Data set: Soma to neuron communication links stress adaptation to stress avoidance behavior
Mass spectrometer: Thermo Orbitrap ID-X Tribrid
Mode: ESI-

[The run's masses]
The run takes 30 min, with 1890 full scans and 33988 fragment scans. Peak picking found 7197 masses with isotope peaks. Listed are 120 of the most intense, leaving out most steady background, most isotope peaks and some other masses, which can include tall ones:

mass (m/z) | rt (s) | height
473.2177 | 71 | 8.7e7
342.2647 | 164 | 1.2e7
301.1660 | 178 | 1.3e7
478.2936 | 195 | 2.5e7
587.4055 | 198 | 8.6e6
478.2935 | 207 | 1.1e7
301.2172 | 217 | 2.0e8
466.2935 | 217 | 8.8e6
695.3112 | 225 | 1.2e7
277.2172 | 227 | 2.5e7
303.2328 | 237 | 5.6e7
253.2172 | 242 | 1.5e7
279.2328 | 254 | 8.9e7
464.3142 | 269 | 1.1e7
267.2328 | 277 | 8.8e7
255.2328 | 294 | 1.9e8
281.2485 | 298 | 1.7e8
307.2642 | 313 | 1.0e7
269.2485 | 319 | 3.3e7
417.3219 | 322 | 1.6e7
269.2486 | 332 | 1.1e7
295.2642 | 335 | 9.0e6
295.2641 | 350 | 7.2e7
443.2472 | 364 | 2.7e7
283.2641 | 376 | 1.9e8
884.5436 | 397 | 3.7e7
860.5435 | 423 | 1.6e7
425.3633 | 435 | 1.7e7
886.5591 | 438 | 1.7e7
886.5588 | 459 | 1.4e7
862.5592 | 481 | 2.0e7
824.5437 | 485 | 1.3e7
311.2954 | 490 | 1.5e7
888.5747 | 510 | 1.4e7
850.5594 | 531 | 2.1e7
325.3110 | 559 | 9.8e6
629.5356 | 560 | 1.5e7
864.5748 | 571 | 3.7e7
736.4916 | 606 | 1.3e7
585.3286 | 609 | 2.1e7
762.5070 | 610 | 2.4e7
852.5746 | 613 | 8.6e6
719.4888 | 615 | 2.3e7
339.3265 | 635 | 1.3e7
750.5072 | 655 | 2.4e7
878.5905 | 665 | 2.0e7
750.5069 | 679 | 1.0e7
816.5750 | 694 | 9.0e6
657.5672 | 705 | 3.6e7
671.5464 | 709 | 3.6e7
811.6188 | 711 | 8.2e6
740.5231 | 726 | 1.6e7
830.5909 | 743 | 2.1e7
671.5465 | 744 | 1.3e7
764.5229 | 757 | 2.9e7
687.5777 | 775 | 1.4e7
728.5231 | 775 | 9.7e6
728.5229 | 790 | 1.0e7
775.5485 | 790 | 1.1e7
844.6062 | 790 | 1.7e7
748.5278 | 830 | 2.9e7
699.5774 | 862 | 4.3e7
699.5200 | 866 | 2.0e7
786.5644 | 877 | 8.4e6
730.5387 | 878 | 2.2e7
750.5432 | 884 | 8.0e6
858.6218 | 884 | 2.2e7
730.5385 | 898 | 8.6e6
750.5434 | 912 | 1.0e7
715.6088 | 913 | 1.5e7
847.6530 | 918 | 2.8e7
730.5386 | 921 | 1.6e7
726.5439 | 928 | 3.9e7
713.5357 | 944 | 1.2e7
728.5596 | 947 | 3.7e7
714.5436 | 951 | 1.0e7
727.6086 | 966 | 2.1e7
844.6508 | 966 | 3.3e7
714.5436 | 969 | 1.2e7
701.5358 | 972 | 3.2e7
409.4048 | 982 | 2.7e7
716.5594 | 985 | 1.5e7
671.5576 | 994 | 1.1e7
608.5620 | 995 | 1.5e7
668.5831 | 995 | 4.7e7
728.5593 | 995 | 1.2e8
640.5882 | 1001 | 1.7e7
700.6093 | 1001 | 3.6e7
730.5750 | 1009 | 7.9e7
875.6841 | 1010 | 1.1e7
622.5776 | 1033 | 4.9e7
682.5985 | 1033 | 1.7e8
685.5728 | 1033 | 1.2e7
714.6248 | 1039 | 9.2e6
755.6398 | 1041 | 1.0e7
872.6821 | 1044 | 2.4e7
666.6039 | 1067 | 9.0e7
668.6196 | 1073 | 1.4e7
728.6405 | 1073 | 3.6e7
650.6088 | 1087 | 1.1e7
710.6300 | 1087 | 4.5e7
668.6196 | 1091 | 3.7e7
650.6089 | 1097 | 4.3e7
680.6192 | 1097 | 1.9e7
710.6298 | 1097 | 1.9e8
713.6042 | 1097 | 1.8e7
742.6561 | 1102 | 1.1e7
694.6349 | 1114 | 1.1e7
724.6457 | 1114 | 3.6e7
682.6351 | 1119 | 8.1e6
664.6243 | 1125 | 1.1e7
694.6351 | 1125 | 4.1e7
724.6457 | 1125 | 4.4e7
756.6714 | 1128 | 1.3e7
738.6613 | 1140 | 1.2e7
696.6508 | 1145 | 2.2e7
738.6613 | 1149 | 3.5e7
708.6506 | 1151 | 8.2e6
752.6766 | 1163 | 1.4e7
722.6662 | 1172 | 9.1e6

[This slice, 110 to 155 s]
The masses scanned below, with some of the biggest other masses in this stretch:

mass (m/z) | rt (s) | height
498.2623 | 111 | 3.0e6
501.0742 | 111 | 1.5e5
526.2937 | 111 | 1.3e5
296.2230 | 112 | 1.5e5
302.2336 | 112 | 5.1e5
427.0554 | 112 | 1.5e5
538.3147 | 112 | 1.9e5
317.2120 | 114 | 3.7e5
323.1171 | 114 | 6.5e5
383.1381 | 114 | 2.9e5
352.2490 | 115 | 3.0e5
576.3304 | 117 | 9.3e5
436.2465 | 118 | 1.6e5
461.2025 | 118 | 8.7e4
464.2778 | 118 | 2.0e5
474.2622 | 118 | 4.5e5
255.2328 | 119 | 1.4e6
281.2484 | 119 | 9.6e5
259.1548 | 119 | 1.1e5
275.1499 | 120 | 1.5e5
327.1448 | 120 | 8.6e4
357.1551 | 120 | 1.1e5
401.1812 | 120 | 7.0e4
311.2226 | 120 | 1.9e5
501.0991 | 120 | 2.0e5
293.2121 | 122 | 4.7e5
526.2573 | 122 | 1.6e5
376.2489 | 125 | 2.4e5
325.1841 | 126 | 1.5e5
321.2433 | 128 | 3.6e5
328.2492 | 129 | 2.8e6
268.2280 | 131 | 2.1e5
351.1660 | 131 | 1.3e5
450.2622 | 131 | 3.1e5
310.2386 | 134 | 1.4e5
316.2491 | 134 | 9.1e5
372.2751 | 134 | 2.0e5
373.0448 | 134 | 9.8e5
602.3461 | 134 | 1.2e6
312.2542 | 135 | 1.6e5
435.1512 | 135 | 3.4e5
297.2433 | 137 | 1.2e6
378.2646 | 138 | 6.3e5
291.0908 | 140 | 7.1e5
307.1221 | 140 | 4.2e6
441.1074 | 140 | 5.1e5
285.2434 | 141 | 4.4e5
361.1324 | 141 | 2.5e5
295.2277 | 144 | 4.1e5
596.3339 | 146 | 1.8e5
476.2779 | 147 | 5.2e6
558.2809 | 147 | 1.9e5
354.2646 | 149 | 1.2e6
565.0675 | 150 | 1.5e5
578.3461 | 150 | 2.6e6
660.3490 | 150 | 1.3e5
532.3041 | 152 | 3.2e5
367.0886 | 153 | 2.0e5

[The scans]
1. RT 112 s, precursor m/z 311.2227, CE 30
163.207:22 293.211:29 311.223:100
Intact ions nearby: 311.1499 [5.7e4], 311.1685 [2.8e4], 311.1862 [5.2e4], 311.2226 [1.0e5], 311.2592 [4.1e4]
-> Composition C18H31O4-; not identified further. This scan alone may not settle the call. The spectrum may be mixed.

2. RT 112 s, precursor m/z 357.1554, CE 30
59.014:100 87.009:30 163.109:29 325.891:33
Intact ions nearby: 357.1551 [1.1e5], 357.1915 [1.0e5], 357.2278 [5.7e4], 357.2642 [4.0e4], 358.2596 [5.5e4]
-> Ion formula probably C17H25O8-. Confidence 0.64. The spectrum may be mixed.
Annotated peaks:
- 59.014 = C2H3O2-
- 87.009 = C3H3O3-

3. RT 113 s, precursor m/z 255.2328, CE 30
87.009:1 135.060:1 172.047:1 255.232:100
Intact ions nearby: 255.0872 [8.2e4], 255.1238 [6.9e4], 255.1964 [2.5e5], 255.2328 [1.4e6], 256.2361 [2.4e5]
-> Composition C16H31O2-; not identified further. This scan alone may not settle the call.

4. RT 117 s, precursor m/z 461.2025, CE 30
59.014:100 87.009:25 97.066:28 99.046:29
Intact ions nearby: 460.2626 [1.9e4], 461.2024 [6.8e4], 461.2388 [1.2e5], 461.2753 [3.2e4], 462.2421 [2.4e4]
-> Composition C21H33O11-; not identified further. Confidence 0.99.
Annotated peaks:
- 59.014 = C2H3O2-
- 87.009 = C3H3O3-
- 97.066 = C6H9O-
- 99.046 = C5H7O2-

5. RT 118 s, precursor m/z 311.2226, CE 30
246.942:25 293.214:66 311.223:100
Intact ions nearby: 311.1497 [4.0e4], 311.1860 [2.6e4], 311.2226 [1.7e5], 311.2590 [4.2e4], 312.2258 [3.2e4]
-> Composition C18H31O4-; not identified further. This scan alone may not settle the call.

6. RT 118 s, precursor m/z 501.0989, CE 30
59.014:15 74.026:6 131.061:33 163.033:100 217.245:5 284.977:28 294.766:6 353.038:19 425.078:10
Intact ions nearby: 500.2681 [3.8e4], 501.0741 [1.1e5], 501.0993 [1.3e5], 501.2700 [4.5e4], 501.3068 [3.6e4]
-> Not annotated. The spectrum may be mixed.

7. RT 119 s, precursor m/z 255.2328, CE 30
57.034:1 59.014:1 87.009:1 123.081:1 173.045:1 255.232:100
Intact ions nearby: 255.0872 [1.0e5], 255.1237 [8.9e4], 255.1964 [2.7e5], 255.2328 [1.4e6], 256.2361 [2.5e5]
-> Ion formula probably C16H31O2-.

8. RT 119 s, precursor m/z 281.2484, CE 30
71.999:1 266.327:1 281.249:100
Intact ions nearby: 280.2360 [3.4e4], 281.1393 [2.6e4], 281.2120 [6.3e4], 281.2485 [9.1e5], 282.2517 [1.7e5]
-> Ion formula probably C18H33O2-. This scan alone may not settle the call.

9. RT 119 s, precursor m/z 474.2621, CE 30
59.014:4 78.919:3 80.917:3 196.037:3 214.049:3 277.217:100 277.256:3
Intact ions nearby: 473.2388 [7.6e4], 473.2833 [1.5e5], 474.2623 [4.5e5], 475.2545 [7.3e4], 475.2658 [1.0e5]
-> LPE 18:3, C23H42NO7P, [M-H]-; lysophosphatidylethanolamine by its class-specific fragments.
Annotated peaks:
- 59.014 = C2H3O2-
- 277.217 = C18H29O2-

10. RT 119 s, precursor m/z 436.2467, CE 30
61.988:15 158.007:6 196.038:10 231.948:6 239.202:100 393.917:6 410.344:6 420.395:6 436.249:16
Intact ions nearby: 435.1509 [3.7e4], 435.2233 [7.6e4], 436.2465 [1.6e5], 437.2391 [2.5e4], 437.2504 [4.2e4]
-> Level 3: LPE 15:1 | C20H40NO7P | [M-H]-.
Annotated peaks:
- 196.038 = C5H11NO5P-
- 239.202 = C15H27O2-
- 436.249 = precursor

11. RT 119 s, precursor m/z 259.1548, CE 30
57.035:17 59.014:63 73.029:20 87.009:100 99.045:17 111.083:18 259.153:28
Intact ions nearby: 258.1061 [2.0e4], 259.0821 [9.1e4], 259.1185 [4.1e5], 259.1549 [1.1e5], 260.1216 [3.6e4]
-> Composition C13H23O5-; not identified further. Confidence 1.00.
Annotated peaks:
- 57.035 = C3H5O-
- 59.014 = C2H3O2-
- 73.029 = C3H5O2-
- 87.009 = C3H3O3-
- 99.045 = C5H7O2-
- 111.083 = C7H11O-
- 259.153 = precursor

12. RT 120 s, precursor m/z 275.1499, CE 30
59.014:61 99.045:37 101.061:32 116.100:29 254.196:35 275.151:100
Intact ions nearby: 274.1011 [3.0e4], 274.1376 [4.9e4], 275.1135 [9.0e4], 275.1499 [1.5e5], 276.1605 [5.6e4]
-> Composition C13H23O6-; not identified further. Confidence 0.90.
Annotated peaks:
- 59.014 = C2H3O2-
- 99.045 = C5H7O2-
- 101.061 = C5H9O2-
- 275.151 = precursor

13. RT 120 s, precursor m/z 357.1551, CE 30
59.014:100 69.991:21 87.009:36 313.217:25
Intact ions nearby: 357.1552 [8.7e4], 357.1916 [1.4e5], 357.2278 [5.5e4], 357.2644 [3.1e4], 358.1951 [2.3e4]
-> Composition C17H25O8-; not identified further. This scan alone may not settle the call. Confidence 0.91. The spectrum may be mixed.
Annotated peaks:
- 59.014 = C2H3O2-
- 87.009 = C3H3O3-

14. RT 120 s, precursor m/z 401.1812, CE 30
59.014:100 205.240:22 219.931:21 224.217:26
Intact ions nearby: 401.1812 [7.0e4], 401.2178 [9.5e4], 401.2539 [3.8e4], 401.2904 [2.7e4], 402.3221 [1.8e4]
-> Ion formula probably C19H29O9-. Confidence 0.64. The spectrum may be mixed.
Annotated peaks:
- 59.014 = C2H3O2-

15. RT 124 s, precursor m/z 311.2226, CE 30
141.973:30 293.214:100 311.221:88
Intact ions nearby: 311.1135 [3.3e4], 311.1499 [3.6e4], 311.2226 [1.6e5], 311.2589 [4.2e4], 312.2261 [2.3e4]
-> Composition C18H31O4-; not identified further. This scan alone may not settle the call.

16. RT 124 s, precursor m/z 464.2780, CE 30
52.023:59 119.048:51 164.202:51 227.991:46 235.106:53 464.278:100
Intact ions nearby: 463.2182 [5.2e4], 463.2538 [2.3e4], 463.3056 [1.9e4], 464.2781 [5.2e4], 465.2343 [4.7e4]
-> Ion formula probably C22H43NO7P-. This scan alone may not settle the call.

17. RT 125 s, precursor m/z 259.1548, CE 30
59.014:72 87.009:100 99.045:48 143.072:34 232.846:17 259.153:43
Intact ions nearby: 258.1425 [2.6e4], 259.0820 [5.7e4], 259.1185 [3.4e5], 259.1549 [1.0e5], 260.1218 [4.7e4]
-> Composition C13H23O5-; not identified further. Confidence 1.00.
Annotated peaks:
- 59.014 = C2H3O2-
- 87.009 = C3H3O3-
- 99.045 = C5H7O2-
- 143.072 = C7H11O3-
- 259.153 = precursor

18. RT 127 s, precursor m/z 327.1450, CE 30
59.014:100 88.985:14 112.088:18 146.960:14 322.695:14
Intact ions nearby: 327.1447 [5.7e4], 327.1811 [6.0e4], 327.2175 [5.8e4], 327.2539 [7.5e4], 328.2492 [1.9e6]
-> Ion formula probably C16H23O7-. This scan alone may not settle the call. Confidence 0.90. The spectrum may be mixed.
Annotated peaks:
- 59.014 = C2H3O2-

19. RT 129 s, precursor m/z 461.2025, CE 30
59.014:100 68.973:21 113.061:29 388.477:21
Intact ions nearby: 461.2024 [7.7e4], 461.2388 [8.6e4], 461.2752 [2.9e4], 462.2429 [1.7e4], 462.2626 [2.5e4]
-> Composition C21H33O11-; not identified further. This scan alone may not settle the call. Confidence 0.97. The spectrum may be mixed.
Annotated peaks:
- 59.014 = C2H3O2-
- 113.061 = C6H9O2-

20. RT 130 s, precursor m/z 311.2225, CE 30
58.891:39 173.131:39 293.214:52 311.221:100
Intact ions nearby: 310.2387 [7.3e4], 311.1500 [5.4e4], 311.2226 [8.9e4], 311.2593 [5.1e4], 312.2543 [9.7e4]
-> Ion C18H31O4-, likely [M-H]- of C18H32O4; structure open. The spectrum may be mixed.

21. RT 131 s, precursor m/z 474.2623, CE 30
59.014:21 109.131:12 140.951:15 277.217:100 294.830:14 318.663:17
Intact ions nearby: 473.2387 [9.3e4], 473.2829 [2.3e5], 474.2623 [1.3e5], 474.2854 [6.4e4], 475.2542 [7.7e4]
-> Likely the lipid LPE 18:3 (C23H42NO7P, [M-H]-). Confidence 0.72.
Annotated peaks:
- 59.014 = C2H3O2-
- 277.217 = C18H29O2-

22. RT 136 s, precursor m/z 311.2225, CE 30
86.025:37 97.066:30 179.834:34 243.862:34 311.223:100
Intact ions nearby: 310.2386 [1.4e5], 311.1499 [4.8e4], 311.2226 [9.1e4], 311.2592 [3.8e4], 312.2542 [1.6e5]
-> Ion formula probably C18H31O4-. This scan alone may not settle the call. The spectrum may be mixed.

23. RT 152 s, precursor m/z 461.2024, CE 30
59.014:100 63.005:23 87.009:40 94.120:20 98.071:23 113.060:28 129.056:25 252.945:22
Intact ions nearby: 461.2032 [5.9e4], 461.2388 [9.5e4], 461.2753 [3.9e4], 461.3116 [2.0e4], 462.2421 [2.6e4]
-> Ion formula probably C21H33O11-. Confidence 0.63. The spectrum may be mixed.
Annotated peaks:
- 59.014 = C2H3O2-
- 87.009 = C3H3O3-
- 113.060 = C6H9O2-
- 129.056 = C6H9O3-

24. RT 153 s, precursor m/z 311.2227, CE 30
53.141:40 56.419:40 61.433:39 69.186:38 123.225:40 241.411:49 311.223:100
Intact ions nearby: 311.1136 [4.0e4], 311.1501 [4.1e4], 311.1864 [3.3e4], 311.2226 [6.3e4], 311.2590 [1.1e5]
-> Composition C18H31O4-; not identified further. This scan alone may not settle the call. The spectrum may be mixed.

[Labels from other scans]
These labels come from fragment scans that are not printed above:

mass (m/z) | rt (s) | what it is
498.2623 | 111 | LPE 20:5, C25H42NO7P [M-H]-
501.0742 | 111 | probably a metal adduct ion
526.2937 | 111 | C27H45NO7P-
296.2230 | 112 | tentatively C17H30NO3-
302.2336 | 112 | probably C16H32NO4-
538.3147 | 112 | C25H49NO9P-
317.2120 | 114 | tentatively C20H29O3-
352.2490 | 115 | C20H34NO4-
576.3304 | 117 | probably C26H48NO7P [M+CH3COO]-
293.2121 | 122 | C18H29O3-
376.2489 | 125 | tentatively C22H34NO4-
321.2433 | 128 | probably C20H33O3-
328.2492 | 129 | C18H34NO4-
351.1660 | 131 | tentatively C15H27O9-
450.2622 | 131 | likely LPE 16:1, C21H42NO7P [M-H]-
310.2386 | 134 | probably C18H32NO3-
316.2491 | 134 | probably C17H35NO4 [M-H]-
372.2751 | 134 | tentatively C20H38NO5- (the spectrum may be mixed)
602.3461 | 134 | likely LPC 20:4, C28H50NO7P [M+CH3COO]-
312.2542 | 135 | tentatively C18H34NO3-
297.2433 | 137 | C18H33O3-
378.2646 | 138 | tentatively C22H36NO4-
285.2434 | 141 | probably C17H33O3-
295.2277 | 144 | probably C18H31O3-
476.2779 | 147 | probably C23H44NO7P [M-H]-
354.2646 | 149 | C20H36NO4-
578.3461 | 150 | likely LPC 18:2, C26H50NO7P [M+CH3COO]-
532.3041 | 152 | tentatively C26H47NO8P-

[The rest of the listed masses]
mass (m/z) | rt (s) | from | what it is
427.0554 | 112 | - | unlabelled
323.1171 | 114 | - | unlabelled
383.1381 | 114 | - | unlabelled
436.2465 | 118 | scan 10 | LPE 15:1, C20H40NO7P [M-H]-
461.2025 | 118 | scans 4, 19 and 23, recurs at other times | C21H33O11- (perhaps background, or a peak's tail)
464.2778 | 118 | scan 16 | tentatively C22H43NO7P-
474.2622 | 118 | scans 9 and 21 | LPE 18:3, C23H42NO7P [M-H]-
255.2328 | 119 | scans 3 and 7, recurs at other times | probably C16H31O2- (perhaps background, or a peak's tail)
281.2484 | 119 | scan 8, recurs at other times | tentatively C18H33O2- (perhaps background, or a peak's tail)
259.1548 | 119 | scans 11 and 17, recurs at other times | C13H23O5- (perhaps background, or a peak's tail)
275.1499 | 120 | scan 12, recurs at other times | C13H23O6- (perhaps background, or a peak's tail)
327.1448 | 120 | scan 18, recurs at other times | tentatively C16H23O7- (the spectrum may be mixed) (perhaps background, or a peak's tail)
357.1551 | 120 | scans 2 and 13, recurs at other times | tentatively C17H25O8- (the spectrum may be mixed) (perhaps background, or a peak's tail)
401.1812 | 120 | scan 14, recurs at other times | tentatively C19H29O9- (the spectrum may be mixed) (perhaps background, or a peak's tail)
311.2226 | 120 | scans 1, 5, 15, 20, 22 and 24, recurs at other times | probably C18H32O4 [M-H]- (the spectrum may be mixed) (perhaps background, or a peak's tail)
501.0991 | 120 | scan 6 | unlabelled
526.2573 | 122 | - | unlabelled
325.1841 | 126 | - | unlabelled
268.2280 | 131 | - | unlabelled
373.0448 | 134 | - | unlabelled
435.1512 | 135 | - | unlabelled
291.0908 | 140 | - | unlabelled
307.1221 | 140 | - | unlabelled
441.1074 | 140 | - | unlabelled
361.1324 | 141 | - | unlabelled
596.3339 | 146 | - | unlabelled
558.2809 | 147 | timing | probably [M-H+CH3COONa]- of the molecule that gives 476.2779 (C23H44NO7P)
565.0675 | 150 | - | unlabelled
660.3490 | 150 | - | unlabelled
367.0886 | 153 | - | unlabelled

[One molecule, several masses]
- At 147 s, 2 masses probably come from one molecule, C23H44NO7P: 476.2779 [M-H]- and 558.2809 [M-H+CH3COONa]-.